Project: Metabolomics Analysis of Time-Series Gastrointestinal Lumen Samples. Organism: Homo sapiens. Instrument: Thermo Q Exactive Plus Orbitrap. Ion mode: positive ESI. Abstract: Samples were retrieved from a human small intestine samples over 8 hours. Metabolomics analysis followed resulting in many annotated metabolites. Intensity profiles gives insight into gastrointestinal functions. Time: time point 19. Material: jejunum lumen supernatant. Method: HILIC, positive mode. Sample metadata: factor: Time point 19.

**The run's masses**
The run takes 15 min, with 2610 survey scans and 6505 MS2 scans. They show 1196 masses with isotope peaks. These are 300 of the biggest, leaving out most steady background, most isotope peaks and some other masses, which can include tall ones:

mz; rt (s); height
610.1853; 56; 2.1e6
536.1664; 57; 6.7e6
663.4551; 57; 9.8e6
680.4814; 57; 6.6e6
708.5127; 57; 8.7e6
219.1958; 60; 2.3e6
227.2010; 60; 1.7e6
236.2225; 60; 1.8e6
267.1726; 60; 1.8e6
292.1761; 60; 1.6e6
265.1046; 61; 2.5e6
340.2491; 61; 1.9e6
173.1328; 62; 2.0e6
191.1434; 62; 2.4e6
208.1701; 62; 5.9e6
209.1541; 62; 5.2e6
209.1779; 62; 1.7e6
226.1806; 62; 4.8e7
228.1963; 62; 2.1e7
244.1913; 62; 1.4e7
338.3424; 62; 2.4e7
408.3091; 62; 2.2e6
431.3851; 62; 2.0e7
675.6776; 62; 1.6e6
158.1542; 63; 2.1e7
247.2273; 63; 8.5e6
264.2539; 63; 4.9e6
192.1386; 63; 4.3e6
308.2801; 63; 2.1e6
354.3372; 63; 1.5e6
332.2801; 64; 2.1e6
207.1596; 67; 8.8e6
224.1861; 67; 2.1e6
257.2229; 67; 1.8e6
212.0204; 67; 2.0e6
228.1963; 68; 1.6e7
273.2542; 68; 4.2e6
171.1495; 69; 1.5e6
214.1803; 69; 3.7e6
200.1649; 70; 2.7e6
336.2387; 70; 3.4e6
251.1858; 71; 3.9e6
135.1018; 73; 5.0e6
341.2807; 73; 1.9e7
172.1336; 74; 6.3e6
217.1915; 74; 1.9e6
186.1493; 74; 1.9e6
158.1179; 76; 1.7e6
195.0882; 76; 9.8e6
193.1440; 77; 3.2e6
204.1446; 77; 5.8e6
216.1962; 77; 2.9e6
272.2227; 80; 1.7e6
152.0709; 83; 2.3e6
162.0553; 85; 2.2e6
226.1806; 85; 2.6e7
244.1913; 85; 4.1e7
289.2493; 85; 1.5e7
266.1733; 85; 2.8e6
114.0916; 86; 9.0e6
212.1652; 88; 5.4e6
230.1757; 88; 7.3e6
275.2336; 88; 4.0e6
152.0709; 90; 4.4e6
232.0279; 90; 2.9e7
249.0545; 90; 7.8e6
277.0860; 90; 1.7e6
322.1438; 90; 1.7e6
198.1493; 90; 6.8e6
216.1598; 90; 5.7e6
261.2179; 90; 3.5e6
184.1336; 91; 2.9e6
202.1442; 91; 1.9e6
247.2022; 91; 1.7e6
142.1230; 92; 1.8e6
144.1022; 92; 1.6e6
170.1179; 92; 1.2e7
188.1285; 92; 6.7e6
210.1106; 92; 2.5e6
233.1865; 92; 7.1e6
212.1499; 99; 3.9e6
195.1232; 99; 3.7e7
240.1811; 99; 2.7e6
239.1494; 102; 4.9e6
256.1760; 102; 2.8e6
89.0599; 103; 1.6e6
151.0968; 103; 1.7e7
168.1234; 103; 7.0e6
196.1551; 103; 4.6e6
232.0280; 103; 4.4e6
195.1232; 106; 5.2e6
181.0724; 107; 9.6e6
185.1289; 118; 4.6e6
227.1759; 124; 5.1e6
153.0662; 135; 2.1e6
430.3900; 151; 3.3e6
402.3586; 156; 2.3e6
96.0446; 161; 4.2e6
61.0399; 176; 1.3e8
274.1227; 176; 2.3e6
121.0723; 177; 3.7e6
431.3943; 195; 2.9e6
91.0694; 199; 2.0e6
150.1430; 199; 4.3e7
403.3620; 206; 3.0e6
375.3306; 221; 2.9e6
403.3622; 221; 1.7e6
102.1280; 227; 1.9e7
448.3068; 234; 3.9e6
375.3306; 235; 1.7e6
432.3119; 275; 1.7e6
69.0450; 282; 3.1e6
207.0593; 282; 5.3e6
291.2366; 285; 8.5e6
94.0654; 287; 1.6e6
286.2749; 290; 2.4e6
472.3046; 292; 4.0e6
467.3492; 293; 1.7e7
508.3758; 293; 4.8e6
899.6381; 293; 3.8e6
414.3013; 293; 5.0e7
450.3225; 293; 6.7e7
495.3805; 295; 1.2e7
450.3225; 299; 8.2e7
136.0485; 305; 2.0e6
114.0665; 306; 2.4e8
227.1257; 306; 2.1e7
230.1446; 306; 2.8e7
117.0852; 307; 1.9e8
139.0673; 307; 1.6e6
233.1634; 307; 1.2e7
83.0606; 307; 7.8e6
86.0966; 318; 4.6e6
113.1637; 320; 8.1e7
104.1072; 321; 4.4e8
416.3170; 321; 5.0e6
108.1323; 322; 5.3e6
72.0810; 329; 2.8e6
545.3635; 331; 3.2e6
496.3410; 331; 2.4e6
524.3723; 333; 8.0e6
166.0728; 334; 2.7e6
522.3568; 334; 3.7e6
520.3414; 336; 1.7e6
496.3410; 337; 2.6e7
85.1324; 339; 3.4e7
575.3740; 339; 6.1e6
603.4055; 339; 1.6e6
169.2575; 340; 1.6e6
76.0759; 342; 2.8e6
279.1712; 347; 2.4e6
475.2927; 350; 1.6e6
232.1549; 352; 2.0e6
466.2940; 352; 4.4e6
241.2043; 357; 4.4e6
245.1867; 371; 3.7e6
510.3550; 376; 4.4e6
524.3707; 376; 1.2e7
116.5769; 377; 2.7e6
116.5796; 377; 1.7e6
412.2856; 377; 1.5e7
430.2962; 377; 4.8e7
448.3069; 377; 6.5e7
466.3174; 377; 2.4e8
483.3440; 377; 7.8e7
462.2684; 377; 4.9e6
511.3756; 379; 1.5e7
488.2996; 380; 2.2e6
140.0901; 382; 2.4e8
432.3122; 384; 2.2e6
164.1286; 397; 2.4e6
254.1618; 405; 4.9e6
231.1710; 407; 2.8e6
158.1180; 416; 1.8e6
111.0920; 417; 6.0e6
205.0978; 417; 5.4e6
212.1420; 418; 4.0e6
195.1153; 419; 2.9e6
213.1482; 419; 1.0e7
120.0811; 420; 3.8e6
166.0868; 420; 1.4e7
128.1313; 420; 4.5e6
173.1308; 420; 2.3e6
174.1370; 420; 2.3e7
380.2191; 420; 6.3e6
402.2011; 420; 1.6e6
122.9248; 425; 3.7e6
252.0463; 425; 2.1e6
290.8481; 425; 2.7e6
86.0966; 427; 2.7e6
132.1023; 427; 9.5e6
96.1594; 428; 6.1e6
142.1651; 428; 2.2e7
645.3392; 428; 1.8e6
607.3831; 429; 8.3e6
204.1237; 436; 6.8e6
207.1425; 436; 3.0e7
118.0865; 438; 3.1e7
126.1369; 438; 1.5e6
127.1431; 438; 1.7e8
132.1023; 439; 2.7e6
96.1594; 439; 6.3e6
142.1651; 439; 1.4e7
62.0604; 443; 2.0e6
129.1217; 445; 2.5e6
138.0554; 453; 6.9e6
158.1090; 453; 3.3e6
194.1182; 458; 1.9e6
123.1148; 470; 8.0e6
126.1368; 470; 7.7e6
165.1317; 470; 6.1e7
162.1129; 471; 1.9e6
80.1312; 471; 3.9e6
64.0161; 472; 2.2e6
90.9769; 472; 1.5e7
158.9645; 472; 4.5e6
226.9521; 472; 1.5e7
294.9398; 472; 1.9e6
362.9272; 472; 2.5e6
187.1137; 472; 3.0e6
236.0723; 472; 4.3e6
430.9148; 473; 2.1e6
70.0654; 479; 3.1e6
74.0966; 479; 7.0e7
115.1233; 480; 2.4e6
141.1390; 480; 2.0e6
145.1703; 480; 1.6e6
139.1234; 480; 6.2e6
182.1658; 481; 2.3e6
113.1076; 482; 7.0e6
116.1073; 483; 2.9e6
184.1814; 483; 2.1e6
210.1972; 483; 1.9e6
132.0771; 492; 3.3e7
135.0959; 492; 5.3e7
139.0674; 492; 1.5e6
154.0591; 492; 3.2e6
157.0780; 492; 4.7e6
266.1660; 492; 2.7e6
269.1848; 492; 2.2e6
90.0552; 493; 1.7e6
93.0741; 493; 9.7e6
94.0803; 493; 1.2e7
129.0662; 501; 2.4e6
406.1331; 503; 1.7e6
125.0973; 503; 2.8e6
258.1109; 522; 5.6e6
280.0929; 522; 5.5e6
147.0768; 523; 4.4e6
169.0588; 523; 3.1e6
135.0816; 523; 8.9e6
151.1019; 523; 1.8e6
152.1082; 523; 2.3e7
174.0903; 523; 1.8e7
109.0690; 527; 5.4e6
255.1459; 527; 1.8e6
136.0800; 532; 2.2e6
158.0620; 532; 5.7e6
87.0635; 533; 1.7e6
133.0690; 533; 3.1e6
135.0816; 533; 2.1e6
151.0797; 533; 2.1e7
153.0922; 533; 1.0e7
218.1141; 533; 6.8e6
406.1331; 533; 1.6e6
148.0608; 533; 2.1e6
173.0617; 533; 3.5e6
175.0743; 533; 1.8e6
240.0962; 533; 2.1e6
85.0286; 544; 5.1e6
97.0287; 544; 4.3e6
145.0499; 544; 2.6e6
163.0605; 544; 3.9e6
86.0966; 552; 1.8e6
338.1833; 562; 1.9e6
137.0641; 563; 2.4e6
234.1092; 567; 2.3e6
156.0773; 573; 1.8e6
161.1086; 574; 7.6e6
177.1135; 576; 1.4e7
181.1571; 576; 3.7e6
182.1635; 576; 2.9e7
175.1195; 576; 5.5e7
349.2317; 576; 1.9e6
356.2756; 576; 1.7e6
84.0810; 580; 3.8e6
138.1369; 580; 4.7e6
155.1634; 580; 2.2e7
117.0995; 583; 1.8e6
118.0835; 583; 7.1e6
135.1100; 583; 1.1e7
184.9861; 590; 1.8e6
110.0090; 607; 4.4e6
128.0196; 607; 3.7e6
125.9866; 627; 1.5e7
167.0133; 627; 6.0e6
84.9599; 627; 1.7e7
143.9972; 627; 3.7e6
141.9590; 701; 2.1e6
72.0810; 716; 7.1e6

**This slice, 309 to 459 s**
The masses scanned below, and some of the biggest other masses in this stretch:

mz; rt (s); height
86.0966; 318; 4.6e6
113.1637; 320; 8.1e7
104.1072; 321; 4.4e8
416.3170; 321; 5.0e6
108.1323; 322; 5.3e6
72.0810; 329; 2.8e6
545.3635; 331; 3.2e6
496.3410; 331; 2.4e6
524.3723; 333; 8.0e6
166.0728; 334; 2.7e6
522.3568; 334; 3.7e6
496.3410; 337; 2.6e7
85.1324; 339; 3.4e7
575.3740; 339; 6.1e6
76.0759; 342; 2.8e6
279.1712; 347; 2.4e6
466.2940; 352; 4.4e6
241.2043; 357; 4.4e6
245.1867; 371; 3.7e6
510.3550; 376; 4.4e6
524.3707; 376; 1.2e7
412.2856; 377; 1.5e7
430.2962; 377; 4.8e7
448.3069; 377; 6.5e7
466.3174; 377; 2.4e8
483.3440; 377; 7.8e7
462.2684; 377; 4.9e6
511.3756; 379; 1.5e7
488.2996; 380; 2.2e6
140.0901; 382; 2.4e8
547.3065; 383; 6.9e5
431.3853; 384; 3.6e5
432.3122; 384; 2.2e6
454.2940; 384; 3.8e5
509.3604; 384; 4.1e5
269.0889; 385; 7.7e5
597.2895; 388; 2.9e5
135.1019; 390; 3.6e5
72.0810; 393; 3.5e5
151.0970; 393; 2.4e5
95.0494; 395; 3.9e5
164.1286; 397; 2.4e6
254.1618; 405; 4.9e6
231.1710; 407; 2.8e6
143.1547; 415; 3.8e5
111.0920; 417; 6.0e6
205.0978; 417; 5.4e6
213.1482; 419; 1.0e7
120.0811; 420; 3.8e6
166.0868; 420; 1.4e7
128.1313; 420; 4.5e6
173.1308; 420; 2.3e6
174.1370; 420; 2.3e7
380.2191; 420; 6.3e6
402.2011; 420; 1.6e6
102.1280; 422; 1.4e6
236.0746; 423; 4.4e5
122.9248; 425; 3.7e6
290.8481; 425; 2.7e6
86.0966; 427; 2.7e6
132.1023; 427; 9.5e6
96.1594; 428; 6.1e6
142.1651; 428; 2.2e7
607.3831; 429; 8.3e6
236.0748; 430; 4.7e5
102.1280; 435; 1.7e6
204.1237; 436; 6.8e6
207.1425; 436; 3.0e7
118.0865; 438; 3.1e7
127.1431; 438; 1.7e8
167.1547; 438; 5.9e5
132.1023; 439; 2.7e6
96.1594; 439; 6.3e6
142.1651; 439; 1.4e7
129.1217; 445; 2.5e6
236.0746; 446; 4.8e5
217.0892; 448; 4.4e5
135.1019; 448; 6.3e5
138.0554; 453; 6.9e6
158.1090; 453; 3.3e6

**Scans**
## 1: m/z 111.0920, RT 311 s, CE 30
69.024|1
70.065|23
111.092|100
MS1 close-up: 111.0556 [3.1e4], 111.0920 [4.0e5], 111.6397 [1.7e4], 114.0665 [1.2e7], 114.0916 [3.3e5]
Ion formula C6H11N2+; adduct and structure open. A better scan would help confirm this. (p = 0.97).
Annotated peaks: 70.065 C4H8N+ (loss of C2H3N); 111.092 precursor

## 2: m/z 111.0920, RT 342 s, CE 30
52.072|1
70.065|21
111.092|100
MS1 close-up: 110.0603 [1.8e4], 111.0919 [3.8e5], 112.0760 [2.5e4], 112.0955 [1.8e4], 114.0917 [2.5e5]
Ion formula C6H11N2+; adduct and structure open. A better scan would help confirm this. (p = 0.98).
Annotated peaks: 70.065 C4H8N+ (loss of C2H3N); 111.092 precursor

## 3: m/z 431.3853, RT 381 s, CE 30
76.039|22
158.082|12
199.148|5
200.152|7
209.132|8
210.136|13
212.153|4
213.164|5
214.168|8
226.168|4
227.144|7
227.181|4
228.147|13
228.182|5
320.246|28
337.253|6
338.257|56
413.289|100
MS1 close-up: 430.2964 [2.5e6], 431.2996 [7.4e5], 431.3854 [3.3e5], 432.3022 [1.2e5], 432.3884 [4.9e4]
Fragments with one fitting formula: 158.082 C7H12NO3+, 76.039 C2H6NO2+. The spectrum may be mixed.

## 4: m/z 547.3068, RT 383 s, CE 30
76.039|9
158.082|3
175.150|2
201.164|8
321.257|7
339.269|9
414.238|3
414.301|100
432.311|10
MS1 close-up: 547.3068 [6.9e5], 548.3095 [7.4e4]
Ion formula C26H47N2O8S+; adduct and structure open.

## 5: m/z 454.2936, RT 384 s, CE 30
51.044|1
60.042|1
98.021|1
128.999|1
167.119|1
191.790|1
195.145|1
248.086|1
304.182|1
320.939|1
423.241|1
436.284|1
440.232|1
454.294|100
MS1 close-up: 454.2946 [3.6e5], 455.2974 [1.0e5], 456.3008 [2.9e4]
Ion formula C26H41NNaO4+; adduct and structure open. Another ion of the same compound would help confirm this.

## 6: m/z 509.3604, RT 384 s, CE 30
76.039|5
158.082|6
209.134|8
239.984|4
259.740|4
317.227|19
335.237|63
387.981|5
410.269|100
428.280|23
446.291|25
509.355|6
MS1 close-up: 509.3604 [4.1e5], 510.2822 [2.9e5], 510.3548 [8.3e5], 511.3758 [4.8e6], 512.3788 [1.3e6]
Best ion formula, uncertain: C28H49N2O6+. (p = 0.53).
Annotated peaks: 76.039 C2H6NO2+; 158.082 C7H12NO3+; 410.269 C26H36NO3+; 428.280 C26H38NO4+; 446.291 C26H40NO5+; 509.355 precursor

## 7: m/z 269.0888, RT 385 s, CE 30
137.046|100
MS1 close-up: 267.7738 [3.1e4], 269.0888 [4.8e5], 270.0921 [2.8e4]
Ion C10H13N4O5+, likely [M+H]+ of C10H12N4O5; structure open. A better scan would help confirm this. (p = 0.71).
Ranked candidates for C10H12N4O5 [M+H]+: 0.37 Inosine, O=c1nc[nH]c2c1ncn2C1OC(CO)C(O)C1O; 0.11 Allopurinol riboside, OCC1OC(n2ncc3c(O)ncnc32)C(O)C1O; 0.04 2-(6-hydroxypurin-9-yl)oxane-3,4,5-triol, Oc1ncnc2c1ncn2C1OCC(O)C(O)C1O; 0.48 not listed
Annotated peaks: 137.046 C5H5N4O+

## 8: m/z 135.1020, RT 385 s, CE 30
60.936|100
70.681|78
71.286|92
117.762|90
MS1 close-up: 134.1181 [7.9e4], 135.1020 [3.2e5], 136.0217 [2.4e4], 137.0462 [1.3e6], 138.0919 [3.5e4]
Ion formula C6H15O3+; adduct and structure open. A better scan would help confirm this. Some main peaks are unassigned, so the spectrum may be mixed.

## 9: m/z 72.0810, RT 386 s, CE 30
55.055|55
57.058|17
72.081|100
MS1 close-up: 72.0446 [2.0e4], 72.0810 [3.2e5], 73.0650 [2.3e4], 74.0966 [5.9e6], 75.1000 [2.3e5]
Ion formula C4H10N+; adduct and structure open. (p = 1.00).
Annotated peaks: 55.055 C4H7+ (loss of NH3); 72.081 precursor

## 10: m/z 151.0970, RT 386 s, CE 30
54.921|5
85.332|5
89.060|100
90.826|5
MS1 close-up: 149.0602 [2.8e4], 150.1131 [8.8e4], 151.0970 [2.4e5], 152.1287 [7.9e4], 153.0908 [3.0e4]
Ion C6H15O4+, likely [M+H]+ of C6H14O4; structure open. A better scan would help confirm this. (p = 0.83).
Ranked candidates for C6H14O4 [M+H]+: 0.37 Triethylene glycol, OCCOCCOCCO; 0.63 not listed
Annotated peaks: 89.060 C4H9O2+ (loss of C2H6O2)

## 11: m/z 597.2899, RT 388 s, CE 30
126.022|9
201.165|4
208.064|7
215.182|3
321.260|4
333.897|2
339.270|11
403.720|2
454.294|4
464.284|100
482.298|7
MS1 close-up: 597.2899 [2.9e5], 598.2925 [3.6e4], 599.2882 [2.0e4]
Ion formula C26H49N2O9S2+; adduct and structure open.

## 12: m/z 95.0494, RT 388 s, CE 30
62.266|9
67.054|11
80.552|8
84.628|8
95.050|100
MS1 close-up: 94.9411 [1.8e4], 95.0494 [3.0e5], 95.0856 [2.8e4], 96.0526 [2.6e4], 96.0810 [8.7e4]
Ion formula C6H7O+; adduct and structure open. A better scan would help confirm this.

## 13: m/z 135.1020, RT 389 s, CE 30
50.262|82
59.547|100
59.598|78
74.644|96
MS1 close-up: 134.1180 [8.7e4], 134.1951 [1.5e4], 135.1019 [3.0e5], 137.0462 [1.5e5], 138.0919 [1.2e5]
Ion formula C6H15O3+; adduct and structure open. A better scan would help confirm this. Some main peaks are unassigned, so the spectrum may be mixed.

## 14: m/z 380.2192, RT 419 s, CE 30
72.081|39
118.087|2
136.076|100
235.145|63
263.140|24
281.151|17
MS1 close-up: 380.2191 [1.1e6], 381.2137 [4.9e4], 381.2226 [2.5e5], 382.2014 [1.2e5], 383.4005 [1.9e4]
Ion formula C19H30N3O5+; adduct and structure open. (p = 1.00).
Annotated peaks: 72.081 C4H10N+; 136.076 C8H10NO+; 235.145 C13H19N2O2+; 263.140 C14H19N2O3+; 281.151 C14H21N2O4+ (loss of C5H9NO)

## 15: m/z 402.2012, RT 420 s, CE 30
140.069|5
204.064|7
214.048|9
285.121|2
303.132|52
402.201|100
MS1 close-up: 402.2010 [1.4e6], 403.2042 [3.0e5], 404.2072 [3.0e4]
[M+Na]+ of C19H29N3O5; a weak lead is Val-tyr-val, CC(C)C(N)C(=O)NC(Cc1ccc(O)cc1)C(=O)NC(C(=O)O)C(C)C or something close to it. (p = 0.60).
Annotated peaks: 140.069 C5H11NNaO2+; 204.064 C9H11NNaO3+; 214.048 C10H9NNaO3+; 303.132 C14H20N2NaO4+ (loss of C5H9NO); 402.201 precursor

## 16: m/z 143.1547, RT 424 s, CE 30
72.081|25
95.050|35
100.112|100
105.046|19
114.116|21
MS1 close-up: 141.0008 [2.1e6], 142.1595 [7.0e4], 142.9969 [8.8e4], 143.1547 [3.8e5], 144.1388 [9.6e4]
Ion formula C8H19N2+; adduct and structure open. (p = 0.99).
Annotated peaks: 72.081 C4H10N+ (loss of C4H9N); 100.112 C6H14N+ (loss of C2H5N)

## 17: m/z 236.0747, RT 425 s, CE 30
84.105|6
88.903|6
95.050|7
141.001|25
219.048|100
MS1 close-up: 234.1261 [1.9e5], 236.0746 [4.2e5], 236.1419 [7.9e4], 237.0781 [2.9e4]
Best structure, with high confidence: Diphenylsulfone, O=S(=O)(c1ccccc1)c1ccccc1 (C12H10O2S, [M+NH4]+). (p = 0.95). Class: Benzene and substituted derivatives.
Ranked candidates for C12H10O2S [M+NH4]+: 0.95 Diphenylsulfone, O=S(=O)(c1ccccc1)c1ccccc1; 0.05 not listed
Annotated peaks: 95.050 C6H7O+; 141.001 C6H5O2S+ (piece *S(=O)(=O)c1ccccc1); 219.048 C12H11O2S+ (loss of NH3)

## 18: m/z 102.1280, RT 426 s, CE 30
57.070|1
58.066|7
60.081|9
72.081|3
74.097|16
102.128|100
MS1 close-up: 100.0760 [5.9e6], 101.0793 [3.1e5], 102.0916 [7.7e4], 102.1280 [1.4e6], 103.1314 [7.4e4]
Ion formula C6H16N+; adduct and structure open. (p = 1.00). Class: Organonitrogen compounds.
Annotated peaks: 57.070 C4H9+ (loss of C2H7N); 58.066 C3H8N+ (loss of C3H8); 60.081 C3H10N+ (loss of C3H6); 72.081 C4H10N+ (loss of C2H6); 74.097 C4H12N+ (loss of C2H4); 102.128 precursor

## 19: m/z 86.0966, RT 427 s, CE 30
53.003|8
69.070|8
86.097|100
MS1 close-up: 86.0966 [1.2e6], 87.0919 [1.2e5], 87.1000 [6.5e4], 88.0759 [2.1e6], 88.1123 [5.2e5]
Ion formula C5H12N+; adduct and structure open. Possibly formed in the source. (p = 0.99).
Annotated peaks: 69.070 C5H9+ (loss of NH3); 86.097 precursor

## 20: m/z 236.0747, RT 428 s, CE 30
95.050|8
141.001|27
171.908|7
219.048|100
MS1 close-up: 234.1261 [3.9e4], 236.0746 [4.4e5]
Best structure, with high confidence: Diphenylsulfone, O=S(=O)(c1ccccc1)c1ccccc1 (C12H10O2S, [M+NH4]+). (p = 0.95). Class: Benzene and substituted derivatives.
Ranked candidates for C12H10O2S [M+NH4]+: 0.95 Diphenylsulfone, O=S(=O)(c1ccccc1)c1ccccc1; 0.05 not listed
Annotated peaks: 95.050 C6H7O+; 141.001 C6H5O2S+ (piece *S(=O)(=O)c1ccccc1); 219.048 C12H11O2S+ (loss of NH3)

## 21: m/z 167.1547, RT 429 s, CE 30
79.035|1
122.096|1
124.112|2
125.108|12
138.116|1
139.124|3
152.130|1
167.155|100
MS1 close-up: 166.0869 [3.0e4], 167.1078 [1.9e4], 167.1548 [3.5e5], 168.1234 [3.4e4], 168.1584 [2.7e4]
Ion formula C10H19N2+; adduct and structure open. (p = 1.00).
Annotated peaks: 122.096 C8H12N+ (loss of C2H7N); 124.112 C8H14N+ (loss of C2H5N); 125.108 C7H13N2+ (loss of C3H6); 139.124 C8H15N2+ (loss of C2H4); 167.155 precursor

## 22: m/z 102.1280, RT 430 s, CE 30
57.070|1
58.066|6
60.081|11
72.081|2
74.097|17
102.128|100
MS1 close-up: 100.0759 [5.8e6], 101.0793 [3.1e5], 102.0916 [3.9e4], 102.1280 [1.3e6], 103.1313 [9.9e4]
Ion formula C6H16N+; adduct and structure open. (p = 1.00). Class: Organonitrogen compounds.
Annotated peaks: 57.070 C4H9+ (loss of C2H7N); 58.066 C3H8N+ (loss of C3H8); 60.081 C3H10N+ (loss of C3H6); 72.081 C4H10N+ (loss of C2H6); 74.097 C4H12N+ (loss of C2H4); 102.128 precursor

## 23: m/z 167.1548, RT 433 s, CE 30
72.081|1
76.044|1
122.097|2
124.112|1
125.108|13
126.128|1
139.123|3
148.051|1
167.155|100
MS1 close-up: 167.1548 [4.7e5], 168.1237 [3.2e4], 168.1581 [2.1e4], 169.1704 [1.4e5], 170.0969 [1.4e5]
Ion formula C10H19N2+; adduct and structure open. (p = 1.00).
Annotated peaks: 72.081 C4H10N+ (loss of C6H9N); 122.097 C8H12N+ (loss of C2H7N); 124.112 C8H14N+ (loss of C2H5N); 125.108 C7H13N2+ (loss of C3H6); 126.128 C8H16N+ (loss of C2H3N); 139.123 C8H15N2+ (loss of C2H4); 167.155 precursor

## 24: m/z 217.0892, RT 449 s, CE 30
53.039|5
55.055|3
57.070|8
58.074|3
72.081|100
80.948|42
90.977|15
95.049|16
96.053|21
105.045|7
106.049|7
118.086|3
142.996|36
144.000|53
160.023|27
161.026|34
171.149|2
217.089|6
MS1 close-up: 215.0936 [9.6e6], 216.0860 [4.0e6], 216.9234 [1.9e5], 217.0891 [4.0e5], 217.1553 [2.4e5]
Likely magnesium adduct ion: MgC4H16N3O4Na+. (p = 0.55) The spectrum may be mixed.

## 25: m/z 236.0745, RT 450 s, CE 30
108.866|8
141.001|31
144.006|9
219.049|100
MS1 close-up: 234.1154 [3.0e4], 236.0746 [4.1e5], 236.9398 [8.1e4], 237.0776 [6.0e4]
Best ion formula, uncertain: C12H14NO2S+. (p = 0.90).
Annotated peaks: 141.001 C6H5O2S+ (loss of C6H9N); 219.049 C12H11O2S+ (loss of NH3)

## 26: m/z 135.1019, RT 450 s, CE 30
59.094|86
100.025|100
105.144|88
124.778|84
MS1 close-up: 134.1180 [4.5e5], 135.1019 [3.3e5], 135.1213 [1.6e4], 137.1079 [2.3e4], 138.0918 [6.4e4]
Ion formula C6H15O3+; adduct and structure open. A better scan would help confirm this. Some main peaks are unassigned, so the spectrum may be mixed.

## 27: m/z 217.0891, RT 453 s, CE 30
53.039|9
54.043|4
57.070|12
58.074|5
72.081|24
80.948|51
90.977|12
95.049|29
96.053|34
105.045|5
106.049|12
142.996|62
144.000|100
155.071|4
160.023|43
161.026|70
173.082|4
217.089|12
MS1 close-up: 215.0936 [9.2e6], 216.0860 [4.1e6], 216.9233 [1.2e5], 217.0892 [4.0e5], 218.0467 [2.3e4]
Losses from the precursor: C4H8 to 161.026. Fragments with one fitting formula: 95.049 C6H7O+, 57.070 C4H9+, 53.039 C4H5+.

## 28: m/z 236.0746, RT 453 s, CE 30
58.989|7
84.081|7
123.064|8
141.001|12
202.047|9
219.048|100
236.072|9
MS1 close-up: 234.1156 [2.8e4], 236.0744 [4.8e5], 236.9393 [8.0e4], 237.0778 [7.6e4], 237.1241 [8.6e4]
Best ion formula, uncertain: C12H14NO2S+. (p = 0.65).
Annotated peaks: 84.081 C5H10N+; 141.001 C6H5O2S+ (loss of C6H9N); 219.048 C12H11O2S+ (loss of NH3)

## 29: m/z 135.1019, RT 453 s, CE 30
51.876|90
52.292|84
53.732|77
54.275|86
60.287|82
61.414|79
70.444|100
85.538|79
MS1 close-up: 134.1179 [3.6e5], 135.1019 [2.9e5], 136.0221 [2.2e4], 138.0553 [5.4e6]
Ion formula C6H15O3+; adduct and structure open. A better scan would help confirm this. Some main peaks are unassigned, so the spectrum may be mixed.

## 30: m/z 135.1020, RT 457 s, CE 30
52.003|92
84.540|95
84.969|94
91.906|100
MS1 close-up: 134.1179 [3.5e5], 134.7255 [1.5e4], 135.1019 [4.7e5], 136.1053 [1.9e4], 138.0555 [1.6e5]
Best ion formula, uncertain: C6H15O3+. Some main peaks are unassigned, so the spectrum may be mixed.

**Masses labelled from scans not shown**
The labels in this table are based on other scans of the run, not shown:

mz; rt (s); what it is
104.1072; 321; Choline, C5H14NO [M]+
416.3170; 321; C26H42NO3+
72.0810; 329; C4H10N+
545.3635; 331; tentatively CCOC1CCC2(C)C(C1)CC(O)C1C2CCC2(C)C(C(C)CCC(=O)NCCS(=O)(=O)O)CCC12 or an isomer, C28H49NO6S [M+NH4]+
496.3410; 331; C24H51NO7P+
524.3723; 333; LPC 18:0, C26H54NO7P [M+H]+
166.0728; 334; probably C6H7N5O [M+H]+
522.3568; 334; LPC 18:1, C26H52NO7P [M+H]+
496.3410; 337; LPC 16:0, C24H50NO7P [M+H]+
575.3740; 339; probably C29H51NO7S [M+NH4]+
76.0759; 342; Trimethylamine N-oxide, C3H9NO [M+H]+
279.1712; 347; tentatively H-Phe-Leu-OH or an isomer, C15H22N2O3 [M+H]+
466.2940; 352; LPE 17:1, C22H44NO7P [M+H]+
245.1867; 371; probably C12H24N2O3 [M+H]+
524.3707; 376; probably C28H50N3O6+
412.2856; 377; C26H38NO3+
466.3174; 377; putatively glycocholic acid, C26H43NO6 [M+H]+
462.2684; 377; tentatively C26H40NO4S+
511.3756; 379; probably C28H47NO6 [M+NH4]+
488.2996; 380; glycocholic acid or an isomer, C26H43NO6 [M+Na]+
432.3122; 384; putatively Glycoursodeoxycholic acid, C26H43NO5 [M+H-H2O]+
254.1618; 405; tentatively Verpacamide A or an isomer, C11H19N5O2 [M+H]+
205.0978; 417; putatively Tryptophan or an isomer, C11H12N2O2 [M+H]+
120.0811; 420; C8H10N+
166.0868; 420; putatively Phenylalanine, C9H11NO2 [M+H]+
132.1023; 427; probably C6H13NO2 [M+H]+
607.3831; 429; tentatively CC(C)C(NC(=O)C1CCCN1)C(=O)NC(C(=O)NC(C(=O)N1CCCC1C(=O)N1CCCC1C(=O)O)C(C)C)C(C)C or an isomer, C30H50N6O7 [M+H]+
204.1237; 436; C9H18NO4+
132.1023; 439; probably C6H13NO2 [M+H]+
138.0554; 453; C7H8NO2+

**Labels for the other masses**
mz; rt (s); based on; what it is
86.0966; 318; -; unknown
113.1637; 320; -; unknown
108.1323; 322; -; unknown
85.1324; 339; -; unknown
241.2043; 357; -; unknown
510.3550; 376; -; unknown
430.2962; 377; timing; probably [M+H-2H2O]+ of the molecule that gives 466.3174 (putatively glycocholic acid)
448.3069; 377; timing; probably [M+H-H2O]+ of the molecule that gives 466.3174 (putatively glycocholic acid)
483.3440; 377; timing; probably [M+NH4]+ of the molecule that gives 466.3174 (putatively glycocholic acid)
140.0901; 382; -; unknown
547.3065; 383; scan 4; probably C26H47N2O8S+
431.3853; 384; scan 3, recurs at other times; unknown (perhaps background, or a peak's tail)
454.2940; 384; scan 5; probably C26H41NNaO4+
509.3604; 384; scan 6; tentatively C28H49N2O6+
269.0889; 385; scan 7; probably C10H12N4O5 [M+H]+
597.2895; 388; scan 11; probably C26H49N2O9S2+
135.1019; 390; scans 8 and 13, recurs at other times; probably C6H15O3+ (the spectrum may be mixed) (perhaps background, or a peak's tail)
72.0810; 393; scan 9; C4H10N+
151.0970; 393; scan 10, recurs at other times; probably C6H14O4 [M+H]+ (perhaps background, or a peak's tail)
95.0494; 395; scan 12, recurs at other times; probably C6H7O+ (perhaps background, or a peak's tail)
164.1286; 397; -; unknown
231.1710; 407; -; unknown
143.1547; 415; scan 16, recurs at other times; C8H19N2+ (perhaps background, or a peak's tail)
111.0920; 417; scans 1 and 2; probably C6H11N2+
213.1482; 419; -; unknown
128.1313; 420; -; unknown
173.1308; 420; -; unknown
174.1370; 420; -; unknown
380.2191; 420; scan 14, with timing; probably [M+H]+ of the molecule that gives 402.2011 (tentatively Val-tyr-val or an isomer)
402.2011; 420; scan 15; tentatively Val-tyr-val or an isomer, C19H29N3O5 [M+Na]+
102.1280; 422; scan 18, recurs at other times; C6H16N+ (perhaps background, or a peak's tail)
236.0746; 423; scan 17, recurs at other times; Diphenylsulfone, C12H10O2S [M+NH4]+, usually a lab contaminant (perhaps background, or a peak's tail)
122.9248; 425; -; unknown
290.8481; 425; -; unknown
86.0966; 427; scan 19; C5H12N+
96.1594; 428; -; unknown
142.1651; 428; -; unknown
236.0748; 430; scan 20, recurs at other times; Diphenylsulfone, C12H10O2S [M+NH4]+, usually a lab contaminant (perhaps background, or a peak's tail)
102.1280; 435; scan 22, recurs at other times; C6H16N+ (perhaps background, or a peak's tail)
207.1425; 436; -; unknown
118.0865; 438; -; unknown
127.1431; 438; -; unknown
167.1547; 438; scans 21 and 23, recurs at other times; C10H19N2+ (perhaps background, or a peak's tail)
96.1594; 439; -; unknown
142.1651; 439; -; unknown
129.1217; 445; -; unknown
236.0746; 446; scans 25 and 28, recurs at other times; tentatively C12H14NO2S+ (perhaps background, or a peak's tail)
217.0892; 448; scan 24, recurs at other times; probably a magnesium adduct ion (perhaps background, or a peak's tail)
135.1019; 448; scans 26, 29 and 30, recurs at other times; probably C6H15O3+ (the spectrum may be mixed) (perhaps background, or a peak's tail)
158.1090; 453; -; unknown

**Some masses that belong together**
- At 377 s, 4 masses probably come from one molecule, putatively glycocholic acid (C26H43NO6): 466.3174 [M+H]+, 483.3440 [M+NH4]+, 448.3069 [M+H-H2O]+ and 430.2962 [M+H-2H2O]+.
- At 420 s, 2 masses probably come from one molecule, tentatively Val-tyr-val or an isomer (C19H29N3O5): 402.2011 [M+Na]+ and 380.2191 [M+H]+.